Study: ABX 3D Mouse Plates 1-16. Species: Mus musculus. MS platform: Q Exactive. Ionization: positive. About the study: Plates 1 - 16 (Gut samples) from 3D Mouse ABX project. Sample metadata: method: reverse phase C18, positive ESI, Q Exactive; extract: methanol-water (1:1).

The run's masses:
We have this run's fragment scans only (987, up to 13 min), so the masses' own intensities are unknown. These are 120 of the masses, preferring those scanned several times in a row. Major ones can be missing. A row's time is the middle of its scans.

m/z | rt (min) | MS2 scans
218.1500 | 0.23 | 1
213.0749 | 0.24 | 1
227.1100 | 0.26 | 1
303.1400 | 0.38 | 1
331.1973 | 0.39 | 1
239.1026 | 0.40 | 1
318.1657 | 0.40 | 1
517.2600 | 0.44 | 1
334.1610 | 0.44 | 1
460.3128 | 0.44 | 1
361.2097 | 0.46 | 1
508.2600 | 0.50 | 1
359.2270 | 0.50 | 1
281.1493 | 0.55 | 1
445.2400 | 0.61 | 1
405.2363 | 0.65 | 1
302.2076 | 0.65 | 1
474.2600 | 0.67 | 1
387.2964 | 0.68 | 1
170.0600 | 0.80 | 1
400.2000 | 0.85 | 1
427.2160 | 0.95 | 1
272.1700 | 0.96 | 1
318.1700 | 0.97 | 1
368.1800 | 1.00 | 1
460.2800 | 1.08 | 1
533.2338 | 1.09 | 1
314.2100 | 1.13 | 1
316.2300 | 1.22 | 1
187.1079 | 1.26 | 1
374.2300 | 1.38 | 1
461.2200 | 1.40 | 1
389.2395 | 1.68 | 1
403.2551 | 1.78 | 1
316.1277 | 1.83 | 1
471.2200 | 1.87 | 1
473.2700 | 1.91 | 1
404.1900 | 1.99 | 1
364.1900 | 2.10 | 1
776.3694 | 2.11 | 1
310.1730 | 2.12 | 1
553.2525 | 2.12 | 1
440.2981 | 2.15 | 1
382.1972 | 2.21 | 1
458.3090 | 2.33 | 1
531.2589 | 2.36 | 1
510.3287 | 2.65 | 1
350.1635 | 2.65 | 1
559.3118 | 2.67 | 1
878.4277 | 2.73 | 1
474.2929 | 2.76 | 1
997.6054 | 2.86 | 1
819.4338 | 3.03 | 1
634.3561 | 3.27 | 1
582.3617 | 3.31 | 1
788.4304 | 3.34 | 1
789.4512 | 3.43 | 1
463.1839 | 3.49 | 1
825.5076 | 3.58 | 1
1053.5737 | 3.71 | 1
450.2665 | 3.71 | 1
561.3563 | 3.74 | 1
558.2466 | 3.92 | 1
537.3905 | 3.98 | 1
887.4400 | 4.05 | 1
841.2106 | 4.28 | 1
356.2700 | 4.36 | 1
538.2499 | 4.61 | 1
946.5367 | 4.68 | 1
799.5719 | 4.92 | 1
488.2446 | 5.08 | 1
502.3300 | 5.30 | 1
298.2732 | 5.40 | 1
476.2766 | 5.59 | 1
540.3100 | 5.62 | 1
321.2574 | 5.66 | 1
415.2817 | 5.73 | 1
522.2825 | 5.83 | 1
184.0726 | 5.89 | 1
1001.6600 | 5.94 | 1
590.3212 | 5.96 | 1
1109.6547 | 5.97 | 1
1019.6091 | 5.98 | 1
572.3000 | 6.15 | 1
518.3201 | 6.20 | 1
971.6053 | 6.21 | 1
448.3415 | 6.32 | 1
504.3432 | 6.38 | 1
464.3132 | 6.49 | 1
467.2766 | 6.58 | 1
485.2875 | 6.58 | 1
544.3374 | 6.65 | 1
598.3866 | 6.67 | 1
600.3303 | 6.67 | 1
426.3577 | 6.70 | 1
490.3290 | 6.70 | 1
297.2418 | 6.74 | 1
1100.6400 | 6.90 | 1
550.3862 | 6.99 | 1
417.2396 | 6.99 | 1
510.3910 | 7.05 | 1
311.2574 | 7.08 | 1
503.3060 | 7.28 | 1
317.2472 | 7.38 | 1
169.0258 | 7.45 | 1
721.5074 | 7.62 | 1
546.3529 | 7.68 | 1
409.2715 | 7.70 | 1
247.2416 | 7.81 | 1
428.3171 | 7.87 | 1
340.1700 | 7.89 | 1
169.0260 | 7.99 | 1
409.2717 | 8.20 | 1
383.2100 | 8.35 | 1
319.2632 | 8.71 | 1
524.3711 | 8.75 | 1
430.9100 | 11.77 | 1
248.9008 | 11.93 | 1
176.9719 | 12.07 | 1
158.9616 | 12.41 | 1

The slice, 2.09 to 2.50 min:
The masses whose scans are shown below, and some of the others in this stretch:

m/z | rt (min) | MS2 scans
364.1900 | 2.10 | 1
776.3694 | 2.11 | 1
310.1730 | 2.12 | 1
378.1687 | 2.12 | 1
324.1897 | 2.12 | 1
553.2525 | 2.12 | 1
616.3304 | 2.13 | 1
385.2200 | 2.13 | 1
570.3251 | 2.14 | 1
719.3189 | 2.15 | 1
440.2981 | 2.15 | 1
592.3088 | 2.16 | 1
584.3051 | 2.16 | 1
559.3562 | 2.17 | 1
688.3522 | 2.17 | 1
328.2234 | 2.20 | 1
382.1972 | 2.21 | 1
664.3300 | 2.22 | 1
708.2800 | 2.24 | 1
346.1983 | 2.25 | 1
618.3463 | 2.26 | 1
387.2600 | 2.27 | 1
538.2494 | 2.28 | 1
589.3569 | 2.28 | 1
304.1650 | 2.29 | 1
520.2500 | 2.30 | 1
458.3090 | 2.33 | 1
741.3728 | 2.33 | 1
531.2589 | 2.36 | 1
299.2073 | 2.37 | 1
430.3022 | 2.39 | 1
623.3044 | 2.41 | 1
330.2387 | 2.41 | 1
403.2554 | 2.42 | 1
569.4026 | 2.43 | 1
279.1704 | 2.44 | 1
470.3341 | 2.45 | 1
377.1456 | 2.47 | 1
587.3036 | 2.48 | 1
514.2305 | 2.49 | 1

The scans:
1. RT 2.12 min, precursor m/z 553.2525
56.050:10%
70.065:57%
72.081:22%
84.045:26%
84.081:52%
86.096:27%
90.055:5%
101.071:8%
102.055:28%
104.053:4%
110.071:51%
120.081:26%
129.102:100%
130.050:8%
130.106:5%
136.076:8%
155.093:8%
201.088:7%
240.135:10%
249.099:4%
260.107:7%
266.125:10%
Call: Tentative composition C23H37N8O6S+. This scan alone may not settle the call.
Peaks: 56.050 = C3H6N+ | 70.065 = C4H8N+ | 72.081 = C4H10N+ | 84.045 = C4H6NO+ | 84.081 = C5H10N+ | 86.096 = C5H12N+ | 90.055 = C3H8NO2+ | 101.071 = C4H9N2O+ | 102.055 = C4H8NO2+ | 104.053 = C4H10NS+ | 110.071 = C5H8N3+ | 120.081 = C8H10N+ | 130.050 = C5H8NO3+ | 136.076 = C8H10NO+ | 155.093 = C6H11N4O+ | 240.135 = C11H18N3O3+ | 249.099 = C11H13N4O3+ | 266.125 = C11H16N5O3+

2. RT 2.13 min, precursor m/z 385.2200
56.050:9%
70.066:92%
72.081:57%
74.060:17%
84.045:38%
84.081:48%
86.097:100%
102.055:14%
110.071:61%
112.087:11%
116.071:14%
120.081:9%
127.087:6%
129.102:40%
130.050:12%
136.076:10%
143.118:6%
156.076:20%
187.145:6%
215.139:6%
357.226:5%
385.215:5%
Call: Tentative composition C16H29N6O5+. Another ion of the same compound would help confirm this.
Peaks: 56.050 = C3H6N+ | 70.066 = C4H8N+ | 72.081 = C4H10N+ | 74.060 = C3H8NO+ | 84.045 = C4H6NO+ | 84.081 = C5H10N+ | 86.097 = C5H12N+ | 102.055 = C4H8NO2+ | 110.071 = C5H8N3+ | 112.087 = C5H10N3+ | 116.071 = C5H10NO2+ | 120.081 = C8H10N+ | 127.087 = C6H11N2O+ | 130.050 = C5H8NO3+ | 136.076 = C8H10NO+ | 143.118 = C7H15N2O+ | 156.076 = C6H10N3O2+ | 187.145 = C9H19N2O2+ | 215.139 = C10H19N2O3+ | 357.226 = C15H29N6O4+

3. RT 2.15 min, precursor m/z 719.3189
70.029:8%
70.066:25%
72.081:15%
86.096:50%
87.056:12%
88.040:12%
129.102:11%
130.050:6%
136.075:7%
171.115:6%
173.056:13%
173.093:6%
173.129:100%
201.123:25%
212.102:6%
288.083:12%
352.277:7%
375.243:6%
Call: Tentative composition C28H47N8O14+.
Peaks: 70.029 = C3H4NO+ | 70.066 = C4H8N+ | 72.081 = C4H10N+ | 86.096 = C5H12N+ | 87.056 = C3H7N2O+ | 88.040 = C3H6NO2+ | 130.050 = C5H8NO3+ | 136.075 = C8H10NO+ | 173.056 = C6H9N2O4+ | 173.093 = C7H13N2O3+ | 173.129 = C8H17N2O2+ | 201.123 = C9H17N2O3+ | 288.083 = C10H14N3O7+

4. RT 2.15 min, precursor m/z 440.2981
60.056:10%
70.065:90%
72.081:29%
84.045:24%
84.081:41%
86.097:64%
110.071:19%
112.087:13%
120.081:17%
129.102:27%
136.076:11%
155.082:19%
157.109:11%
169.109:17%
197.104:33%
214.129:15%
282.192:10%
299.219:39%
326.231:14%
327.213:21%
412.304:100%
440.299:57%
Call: Tentative composition C20H38N7O4+. Another ion of the same compound would help confirm this.
Peaks: 70.065 = C4H8N+ | 72.081 = C4H10N+ | 84.045 = C4H6NO+ | 84.081 = C5H10N+ | 86.097 = C5H12N+ | 110.071 = C5H8N3+ | 112.087 = C5H10N3+ | 120.081 = C8H10N+ | 136.076 = C8H10NO+ | 155.082 = C7H11N2O2+ | 157.109 = C6H13N4O+ | 169.109 = C7H13N4O+ | 197.104 = C8H13N4O2+ | 282.192 = C13H24N5O2+ | 299.219 = C13H27N6O2+ | 326.231 = C14H28N7O2+ | 327.213 = C14H27N6O3+ | 412.304 = C19H38N7O3+ | 440.299 = C20H38N7O4+ (precursor)

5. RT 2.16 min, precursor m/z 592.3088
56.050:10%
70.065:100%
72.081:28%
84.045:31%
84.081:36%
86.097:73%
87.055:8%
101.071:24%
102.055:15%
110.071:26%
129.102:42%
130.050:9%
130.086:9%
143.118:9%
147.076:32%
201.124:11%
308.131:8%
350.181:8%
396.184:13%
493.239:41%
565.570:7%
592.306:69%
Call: Likely formula C25H43N7O8 ([M+Na]+, ion C25H43N7NaO8+). Likely class: Polypeptides. Another ion of the same compound would help confirm this.
Peaks: 56.050 = C3H6N+ | 70.065 = C4H8N+ | 72.081 = C4H10N+ | 84.045 = C4H6NO+ | 84.081 = C5H10N+ | 86.097 = C5H12N+ | 87.055 = C3H7N2O+ | 101.071 = C4H9N2O+ | 102.055 = C4H8NO2+ | 110.071 = C5H8N3+ | 130.050 = C5H8NO3+ | 130.086 = C6H12NO2+ | 143.118 = C7H15N2O+ | 147.076 = C5H11N2O3+ | 201.124 = C9H17N2O3+ | 592.306 = C25H43N7NaO8+ (precursor)

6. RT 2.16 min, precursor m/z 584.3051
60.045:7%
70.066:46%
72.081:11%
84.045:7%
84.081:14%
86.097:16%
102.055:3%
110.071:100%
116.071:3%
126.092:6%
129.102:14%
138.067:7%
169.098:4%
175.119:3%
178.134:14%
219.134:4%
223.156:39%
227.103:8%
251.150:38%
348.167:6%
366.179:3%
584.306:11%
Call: Tentative composition C25H42N7O9+.
Peaks: 60.045 = C2H6NO+ | 70.066 = C4H8N+ | 72.081 = C4H10N+ | 84.045 = C4H6NO+ | 84.081 = C5H10N+ | 86.097 = C5H12N+ | 110.071 = C5H8N3+ | 126.092 = C7H12NO+ | 138.067 = C6H8N3O+ | 178.134 = C10H16N3+ | 223.156 = C11H19N4O+ | 227.103 = C10H15N2O4+ | 348.167 = C16H22N5O4+ | 584.306 = C25H42N7O9+ (precursor)

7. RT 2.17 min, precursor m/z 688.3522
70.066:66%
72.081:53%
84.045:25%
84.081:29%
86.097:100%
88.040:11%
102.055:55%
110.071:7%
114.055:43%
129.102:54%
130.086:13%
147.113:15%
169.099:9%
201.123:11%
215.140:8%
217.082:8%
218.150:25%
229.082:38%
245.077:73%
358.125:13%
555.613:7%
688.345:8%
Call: Tentative composition C29H50N7O12+.
Peaks: 70.066 = C4H8N+ | 72.081 = C4H10N+ | 84.045 = C4H6NO+ | 84.081 = C5H10N+ | 86.097 = C5H12N+ | 88.040 = C3H6NO2+ | 102.055 = C4H8NO2+ | 110.071 = C5H8N3+ | 114.055 = C5H8NO2+ | 130.086 = C6H12NO2+ | 147.113 = C6H15N2O2+ | 201.123 = C9H17N2O3+ | 215.140 = C10H19N2O3+ | 217.082 = C8H13N2O5+ | 218.150 = C9H20N3O3+ | 229.082 = C9H13N2O5+ | 245.077 = C9H13N2O6+ | 688.345 = C29H50N7O12+ (precursor)

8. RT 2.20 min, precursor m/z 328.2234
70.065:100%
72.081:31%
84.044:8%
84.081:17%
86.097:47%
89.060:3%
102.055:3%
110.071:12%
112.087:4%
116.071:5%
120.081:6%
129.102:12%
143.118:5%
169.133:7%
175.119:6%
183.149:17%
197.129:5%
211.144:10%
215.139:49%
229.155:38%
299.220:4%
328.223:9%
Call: Likely formula C16H29N3O4 ([M+H]+, ion C16H30N3O4+).
Peaks: 70.065 = C4H8N+ | 72.081 = C4H10N+ | 84.044 = C4H6NO+ | 84.081 = C5H10N+ | 86.097 = C5H12N+ | 110.071 = C5H8N3+ | 116.071 = C5H10NO2+ | 120.081 = C8H10N+ | 143.118 = C7H15N2O+ | 169.133 = C9H17N2O+ | 183.149 = C10H19N2O+ | 197.129 = C10H17N2O2+ | 211.144 = C11H19N2O2+ | 215.139 = C10H19N2O3+ | 229.155 = C11H21N2O3+ | 328.223 = C16H30N3O4+ (precursor)
Ranked candidates for C16H29N3O4 [M+H]+: Ile-Pro-Val, CCC(C)C(N)C(=O)N1CCCC1C(=O)NC(C(=O)O)C(C)C: 0.28 | Leu-Pro-Val, CC(C)CC(N)C(=O)N1CCCC1C(=O)NC(C(=O)O)C(C)C: 0.10 | CCC(C)C(NC(=O)C1CCCN1C(=O)C(N)C(C)C)C(=O)O: 0.03 | not listed: 0.59

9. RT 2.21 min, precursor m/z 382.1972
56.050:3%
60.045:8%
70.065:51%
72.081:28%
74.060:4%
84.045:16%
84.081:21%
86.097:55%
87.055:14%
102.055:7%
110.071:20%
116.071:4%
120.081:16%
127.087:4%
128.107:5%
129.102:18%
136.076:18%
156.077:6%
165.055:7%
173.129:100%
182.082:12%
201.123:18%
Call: Likely formula C18H27N3O6 ([M+H]+, ion C18H28N3O6+). Likely class: Polypeptides.
Peaks: 60.045 = C2H6NO+ | 70.065 = C4H8N+ | 72.081 = C4H10N+ | 84.045 = C4H6NO+ | 84.081 = C5H10N+ | 86.097 = C5H12N+ | 87.055 = C3H7N2O+ | 102.055 = C4H8NO2+ | 110.071 = C5H8N3+ | 116.071 = C5H10NO2+ | 120.081 = C8H10N+ | 127.087 = C6H11N2O+ | 128.107 = C7H14NO+ | 136.076 = C8H10NO+ | 156.077 = C6H10N3O2+ | 165.055 = C9H9O3+ | 173.129 = C8H17N2O2+ | 182.082 = C9H12NO3+ | 201.123 = C9H17N2O3+

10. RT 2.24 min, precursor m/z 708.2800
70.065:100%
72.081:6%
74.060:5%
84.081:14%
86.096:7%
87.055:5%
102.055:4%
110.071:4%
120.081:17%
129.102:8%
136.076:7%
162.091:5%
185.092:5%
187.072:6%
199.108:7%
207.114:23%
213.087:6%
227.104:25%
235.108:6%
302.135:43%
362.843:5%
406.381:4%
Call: Small ions: 136.076 C8H10NO+, 120.081 C8H10N+, 87.055 C3H7N2O+, 86.096 C5H12N+, 84.081 C5H10N+, 72.081 C4H10N+, 70.065 C4H8N+. Commonly read as 120.081 (phenylalanine immonium), 70.065 (proline immonium), though other structures fit. Ranked ion formulas (unconfirmed): C33H46N3O12S+ 0.10.

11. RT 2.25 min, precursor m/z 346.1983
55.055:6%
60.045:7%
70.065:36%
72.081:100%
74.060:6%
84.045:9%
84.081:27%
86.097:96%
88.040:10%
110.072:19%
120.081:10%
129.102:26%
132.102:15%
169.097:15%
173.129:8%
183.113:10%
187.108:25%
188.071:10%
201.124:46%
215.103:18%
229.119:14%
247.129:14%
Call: [M+H]+ of C15H27N3O6; a weak lead is Leu-Asp-Val, CC(C)CC(N)C(=O)NC(CC(=O)O)C(=O)NC(C(=O)O)C(C)C or something close to it.
Peaks: 55.055 = C4H7+ | 60.045 = C2H6NO+ | 70.065 = C4H8N+ | 72.081 = C4H10N+ | 74.060 = C3H8NO+ | 84.045 = C4H6NO+ | 84.081 = C5H10N+ | 86.097 = C5H12N+ | 88.040 = C3H6NO2+ | 110.072 = C5H8N3+ | 120.081 = C8H10N+ | 132.102 = C6H14NO2+ | 169.097 = C8H13N2O2+ | 173.129 = C8H17N2O2+ | 183.113 = C9H15N2O2+ | 187.108 = C8H15N2O3+ | 188.071 = C11H10NO2+ | 201.124 = C9H17N2O3+ | 215.103 = C9H15N2O4+ | 229.119 = C10H17N2O4+ | 247.129 = C10H19N2O5+

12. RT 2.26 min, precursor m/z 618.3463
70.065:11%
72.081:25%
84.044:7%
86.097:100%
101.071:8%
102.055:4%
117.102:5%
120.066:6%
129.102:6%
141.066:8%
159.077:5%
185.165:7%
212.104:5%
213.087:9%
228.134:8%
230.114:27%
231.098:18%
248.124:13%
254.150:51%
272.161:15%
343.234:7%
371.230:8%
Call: Tentative composition C26H48N7O10+.
Peaks: 70.065 = C4H8N+ | 72.081 = C4H10N+ | 84.044 = C4H6NO+ | 86.097 = C5H12N+ | 101.071 = C4H9N2O+ | 117.102 = C5H13N2O+ | 120.066 = C4H10NO3+ | 141.066 = C6H9N2O2+ | 159.077 = C6H11N2O3+ | 185.165 = C10H21N2O+ | 212.104 = C9H14N3O3+ | 213.087 = C9H13N2O4+ | 228.134 = C10H18N3O3+ | 230.114 = C9H16N3O4+ | 231.098 = C9H15N2O5+ | 248.124 = C9H18N3O5+ | 254.150 = C12H20N3O3+ | 272.161 = C12H22N3O4+ | 343.234 = C16H31N4O4+ | 371.230 = C17H31N4O5+
Ranked candidates for C26H47N7O10 [M+H]+: CC(C)CC(NC(=O)C(NC(=O)CN)C(C)O)C(=O)NC(C(=O)NC(CCC(N)=O)C(=O)NC(C(=O)O)C(C)O)C(C)C (in silico): 0.12 | not listed: 0.88

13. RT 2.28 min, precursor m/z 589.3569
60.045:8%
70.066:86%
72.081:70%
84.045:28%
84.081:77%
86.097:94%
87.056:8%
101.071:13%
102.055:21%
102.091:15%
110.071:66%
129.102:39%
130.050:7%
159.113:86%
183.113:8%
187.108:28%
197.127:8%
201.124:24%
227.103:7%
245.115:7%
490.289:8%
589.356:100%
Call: Small ions: 159.113 C7H15N2O2+, 130.050 C5H8NO3+, 110.071 C5H8N3+, 102.091 C5H12NO+, 102.055 C4H8NO2+, 101.071 C4H9N2O+, 87.056 C3H7N2O+, 86.097 C5H12N+, 84.081 C5H10N+, 84.045 C4H6NO+, 72.081 C4H10N+, 70.066 C4H8N+, 60.045 C2H6NO+. Commonly read as 110.071 (histidine immonium), 86.097 (leucine or isoleucine immonium), 84.081 (lysine or pipecolate immonium), though other structures fit.

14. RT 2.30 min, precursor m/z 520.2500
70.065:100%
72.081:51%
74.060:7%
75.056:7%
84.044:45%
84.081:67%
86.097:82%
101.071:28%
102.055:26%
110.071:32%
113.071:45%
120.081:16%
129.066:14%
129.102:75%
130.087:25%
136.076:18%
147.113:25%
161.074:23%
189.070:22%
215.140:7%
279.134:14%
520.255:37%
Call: Likely formula C21H35N7O7 ([M+Na]+, ion C21H35N7NaO7+). Another ion of the same compound would help confirm this.
Peaks: 70.065 = C4H8N+ | 72.081 = C4H10N+ | 74.060 = C3H8NO+ | 75.056 = C2H7N2O+ | 84.044 = C4H6NO+ | 84.081 = C5H10N+ | 86.097 = C5H12N+ | 101.071 = C4H9N2O+ | 102.055 = C4H8NO2+ | 110.071 = C5H8N3+ | 113.071 = C5H9N2O+ | 120.081 = C8H10N+ | 129.066 = C5H9N2O2+ | 130.087 = C6H12NO2+ | 136.076 = C8H10NO+ | 147.113 = C6H15N2O2+ | 189.070 = C15H9+ | 520.255 = C21H35N7NaO7+ (precursor)

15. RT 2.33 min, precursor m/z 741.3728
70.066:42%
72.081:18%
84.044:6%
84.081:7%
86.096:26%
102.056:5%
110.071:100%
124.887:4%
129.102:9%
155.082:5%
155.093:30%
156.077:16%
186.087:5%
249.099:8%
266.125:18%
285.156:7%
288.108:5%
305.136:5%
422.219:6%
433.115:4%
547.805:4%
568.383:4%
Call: Likely formula C31H52N10O9S ([M+H]+, ion C31H53N10O9S+). Likely class: Carboxylic acids and derivatives.
Peaks: 70.066 = C4H8N+ | 72.081 = C4H10N+ | 84.044 = C4H6NO+ | 84.081 = C5H10N+ | 86.096 = C5H12N+ | 102.056 = C4H8NO2+ | 110.071 = C5H8N3+ | 155.082 = C7H11N2O2+ | 155.093 = C6H11N4O+ | 156.077 = C6H10N3O2+ | 186.087 = C7H12N3O3+ | 568.383 = C27H50N7O6+

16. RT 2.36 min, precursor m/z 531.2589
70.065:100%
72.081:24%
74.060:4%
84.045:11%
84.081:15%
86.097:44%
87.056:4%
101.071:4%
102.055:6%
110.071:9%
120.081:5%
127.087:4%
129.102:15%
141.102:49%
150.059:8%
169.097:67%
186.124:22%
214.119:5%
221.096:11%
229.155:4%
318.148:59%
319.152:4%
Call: Tentative composition C22H39N6O7S+.
Peaks: 70.065 = C4H8N+ | 72.081 = C4H10N+ | 74.060 = C3H8NO+ | 84.045 = C4H6NO+ | 84.081 = C5H10N+ | 86.097 = C5H12N+ | 101.071 = C4H9N2O+ | 102.055 = C4H8NO2+ | 110.071 = C5H8N3+ | 120.081 = C8H10N+ | 127.087 = C6H11N2O+ | 141.102 = C7H13N2O+ | 150.059 = C5H12NO2S+ | 169.097 = C8H13N2O2+ | 186.124 = C8H16N3O2+ | 214.119 = C9H16N3O3+ | 229.155 = C11H21N2O3+
Ranked candidates for C22H38N6O7S [M+H]+: CSCCC(NC(=O)C(C)NC(=O)C1CCCN1C(=O)C(NC(=O)C(N)CC(N)=O)C(C)C)C(=O)O (in silico): 0.17 | not listed: 0.83

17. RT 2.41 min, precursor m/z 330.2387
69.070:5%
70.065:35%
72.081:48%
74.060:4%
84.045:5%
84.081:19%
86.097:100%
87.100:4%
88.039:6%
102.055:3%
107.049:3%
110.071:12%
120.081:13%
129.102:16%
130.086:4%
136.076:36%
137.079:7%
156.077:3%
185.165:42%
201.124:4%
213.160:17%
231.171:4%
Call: Likely formula C16H31N3O4 ([M+H]+, ion C16H32N3O4+).
Peaks: 69.070 = C5H9+ | 70.065 = C4H8N+ | 72.081 = C4H10N+ | 74.060 = C3H8NO+ | 84.045 = C4H6NO+ | 84.081 = C5H10N+ | 86.097 = C5H12N+ | 88.039 = C3H6NO2+ | 110.071 = C5H8N3+ | 120.081 = C8H10N+ | 130.086 = C6H12NO2+ | 136.076 = C8H10NO+ | 185.165 = C10H21N2O+ | 213.160 = C11H21N2O2+
Ranked candidates for C16H31N3O4 [M+H]+: Leu-Val-Val, CC(C)CC(N)C(=O)NC(C(=O)NC(C(=O)O)C(C)C)C(C)C: 0.11 | Ile-Val-Val, CCC(C)C(N)C(=O)NC(C(=O)NC(C(=O)O)C(C)C)C(C)C: 0.05 | Val-Ile-Val, CCC(C)C(NC(=O)C(N)C(C)C)C(=O)NC(C(=O)O)C(C)C: 0.05 | Val-Leu-Val, CC(C)CC(NC(=O)C(N)C(C)C)C(=O)NC(C(=O)O)C(C)C: 0.03 | not listed: 0.76

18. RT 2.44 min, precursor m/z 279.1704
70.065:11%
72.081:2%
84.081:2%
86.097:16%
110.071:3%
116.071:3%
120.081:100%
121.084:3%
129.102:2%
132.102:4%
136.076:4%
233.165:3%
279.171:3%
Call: [M+H]+ of C15H22N2O3; a weak lead is H-Leu-Phe-OH, CC(C)CC(N)C(=O)NC(Cc1ccccc1)C(=O)O or something close to it. Likely class: Carboxylic acids and derivatives.
Peaks: 70.065 = C4H8N+ | 86.097 = C5H12N+ | 120.081 = C8H10N+ | 136.076 = C8H10NO+ | 279.171 = C15H23N2O3+ (precursor)
Ranked candidates for C15H22N2O3 [M+H]+: H-Leu-Phe-OH, CC(C)CC(N)C(=O)NC(Cc1ccccc1)C(=O)O: 0.31 | Phenylalanylisoleucine, CCC(C)C(NC(=O)C(N)Cc1ccccc1)C(=O)O: 0.11 | H-Ile-Phe, CCC(C)C(N)C(=O)NC(Cc1ccccc1)C(=O)O: 0.08 | H-Phe-Leu-OH, CC(C)CC(NC(=O)C(N)Cc1ccccc1)C(=O)O: 0.03 | not listed: 0.47

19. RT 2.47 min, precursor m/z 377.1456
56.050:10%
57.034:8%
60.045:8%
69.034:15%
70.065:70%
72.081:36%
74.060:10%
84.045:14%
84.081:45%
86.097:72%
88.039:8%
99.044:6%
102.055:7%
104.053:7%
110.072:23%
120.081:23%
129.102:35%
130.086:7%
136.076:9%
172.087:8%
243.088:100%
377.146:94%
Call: Likely Riboflavin, Cc1cc2nc3c(=O)[nH]c(=O)nc-3n(CC(O)C(O)C(O)CO)c2cc1C (C17H20N4O6, [M+H]+). Likely class: Pteridines and derivatives.
Peaks: 56.050 = C3H6N+ | 57.034 = C3H5O+ | 60.045 = C2H6NO+ | 69.034 = C4H5O+ | 70.065 = C4H8N+ | 72.081 = C4H10N+ | 74.060 = C3H8NO+ | 84.045 = C4H6NO+ | 84.081 = C5H10N+ | 86.097 = C5H12N+ | 88.039 = C3H6NO2+ | 99.044 = C5H7O2+ | 102.055 = C4H8NO2+ | 110.072 = C5H8N3+ | 120.081 = C8H10N+ | 130.086 = C6H12NO2+ | 136.076 = C8H10NO+ | 172.087 = C10H10N3+ | 243.088 = C12H11N4O2+ | 377.146 = C17H21N4O6+ (precursor)
Ranked candidates for C17H20N4O6 [M+H]+: Riboflavin, Cc1cc2nc3c(=O)[nH]c(=O)nc-3n(CC(O)C(O)C(O)CO)c2cc1C: 0.86 | not listed: 0.14

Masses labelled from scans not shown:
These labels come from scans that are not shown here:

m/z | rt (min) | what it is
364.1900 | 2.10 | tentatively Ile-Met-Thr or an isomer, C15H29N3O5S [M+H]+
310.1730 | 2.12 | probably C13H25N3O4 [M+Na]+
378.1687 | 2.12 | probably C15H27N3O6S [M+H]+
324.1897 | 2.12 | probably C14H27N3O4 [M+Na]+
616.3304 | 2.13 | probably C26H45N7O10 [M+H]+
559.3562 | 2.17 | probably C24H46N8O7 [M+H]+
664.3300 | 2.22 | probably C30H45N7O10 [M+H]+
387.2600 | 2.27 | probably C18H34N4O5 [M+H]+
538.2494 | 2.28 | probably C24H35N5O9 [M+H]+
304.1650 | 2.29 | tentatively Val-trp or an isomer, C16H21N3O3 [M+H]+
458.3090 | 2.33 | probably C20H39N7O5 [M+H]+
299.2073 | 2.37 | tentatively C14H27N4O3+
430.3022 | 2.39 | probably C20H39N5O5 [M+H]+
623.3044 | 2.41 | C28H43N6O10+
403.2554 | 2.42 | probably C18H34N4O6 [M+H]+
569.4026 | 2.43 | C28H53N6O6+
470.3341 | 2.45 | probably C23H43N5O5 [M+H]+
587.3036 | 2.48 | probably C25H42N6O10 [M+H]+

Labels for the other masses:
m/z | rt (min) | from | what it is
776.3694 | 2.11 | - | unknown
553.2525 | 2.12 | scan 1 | tentatively C23H37N8O6S+
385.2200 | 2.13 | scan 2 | tentatively C16H29N6O5+
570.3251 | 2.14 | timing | probably [M+H]+ of the molecule that gives 592.3088 (C25H43N7O8)
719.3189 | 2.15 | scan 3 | tentatively C28H47N8O14+
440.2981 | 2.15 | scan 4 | tentatively C20H38N7O4+
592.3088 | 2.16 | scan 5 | probably C25H43N7O8 [M+Na]+
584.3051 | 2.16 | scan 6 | tentatively C25H42N7O9+
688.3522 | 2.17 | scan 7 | tentatively C29H50N7O12+
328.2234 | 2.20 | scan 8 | probably C16H29N3O4 [M+H]+
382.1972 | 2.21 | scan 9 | probably C18H27N3O6 [M+H]+
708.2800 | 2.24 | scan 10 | unknown
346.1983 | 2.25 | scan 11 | tentatively Leu-Asp-Val or an isomer, C15H27N3O6 [M+H]+
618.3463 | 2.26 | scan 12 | tentatively C26H48N7O10+
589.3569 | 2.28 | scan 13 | unknown
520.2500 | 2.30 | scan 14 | probably C21H35N7O7 [M+Na]+
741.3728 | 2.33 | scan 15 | probably C31H52N10O9S [M+H]+
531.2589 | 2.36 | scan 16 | tentatively C22H39N6O7S+
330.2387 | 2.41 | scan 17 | probably C16H31N3O4 [M+H]+
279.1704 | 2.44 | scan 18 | tentatively H-Leu-Phe-OH or an isomer, C15H22N2O3 [M+H]+
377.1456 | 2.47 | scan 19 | likely Riboflavin, C17H20N4O6 [M+H]+
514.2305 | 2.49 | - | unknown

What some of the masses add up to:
- At 2.16 min, 2 masses probably come from one molecule, C25H43N7O8: 592.3088 [M+Na]+ and 570.3251 [M+H]+.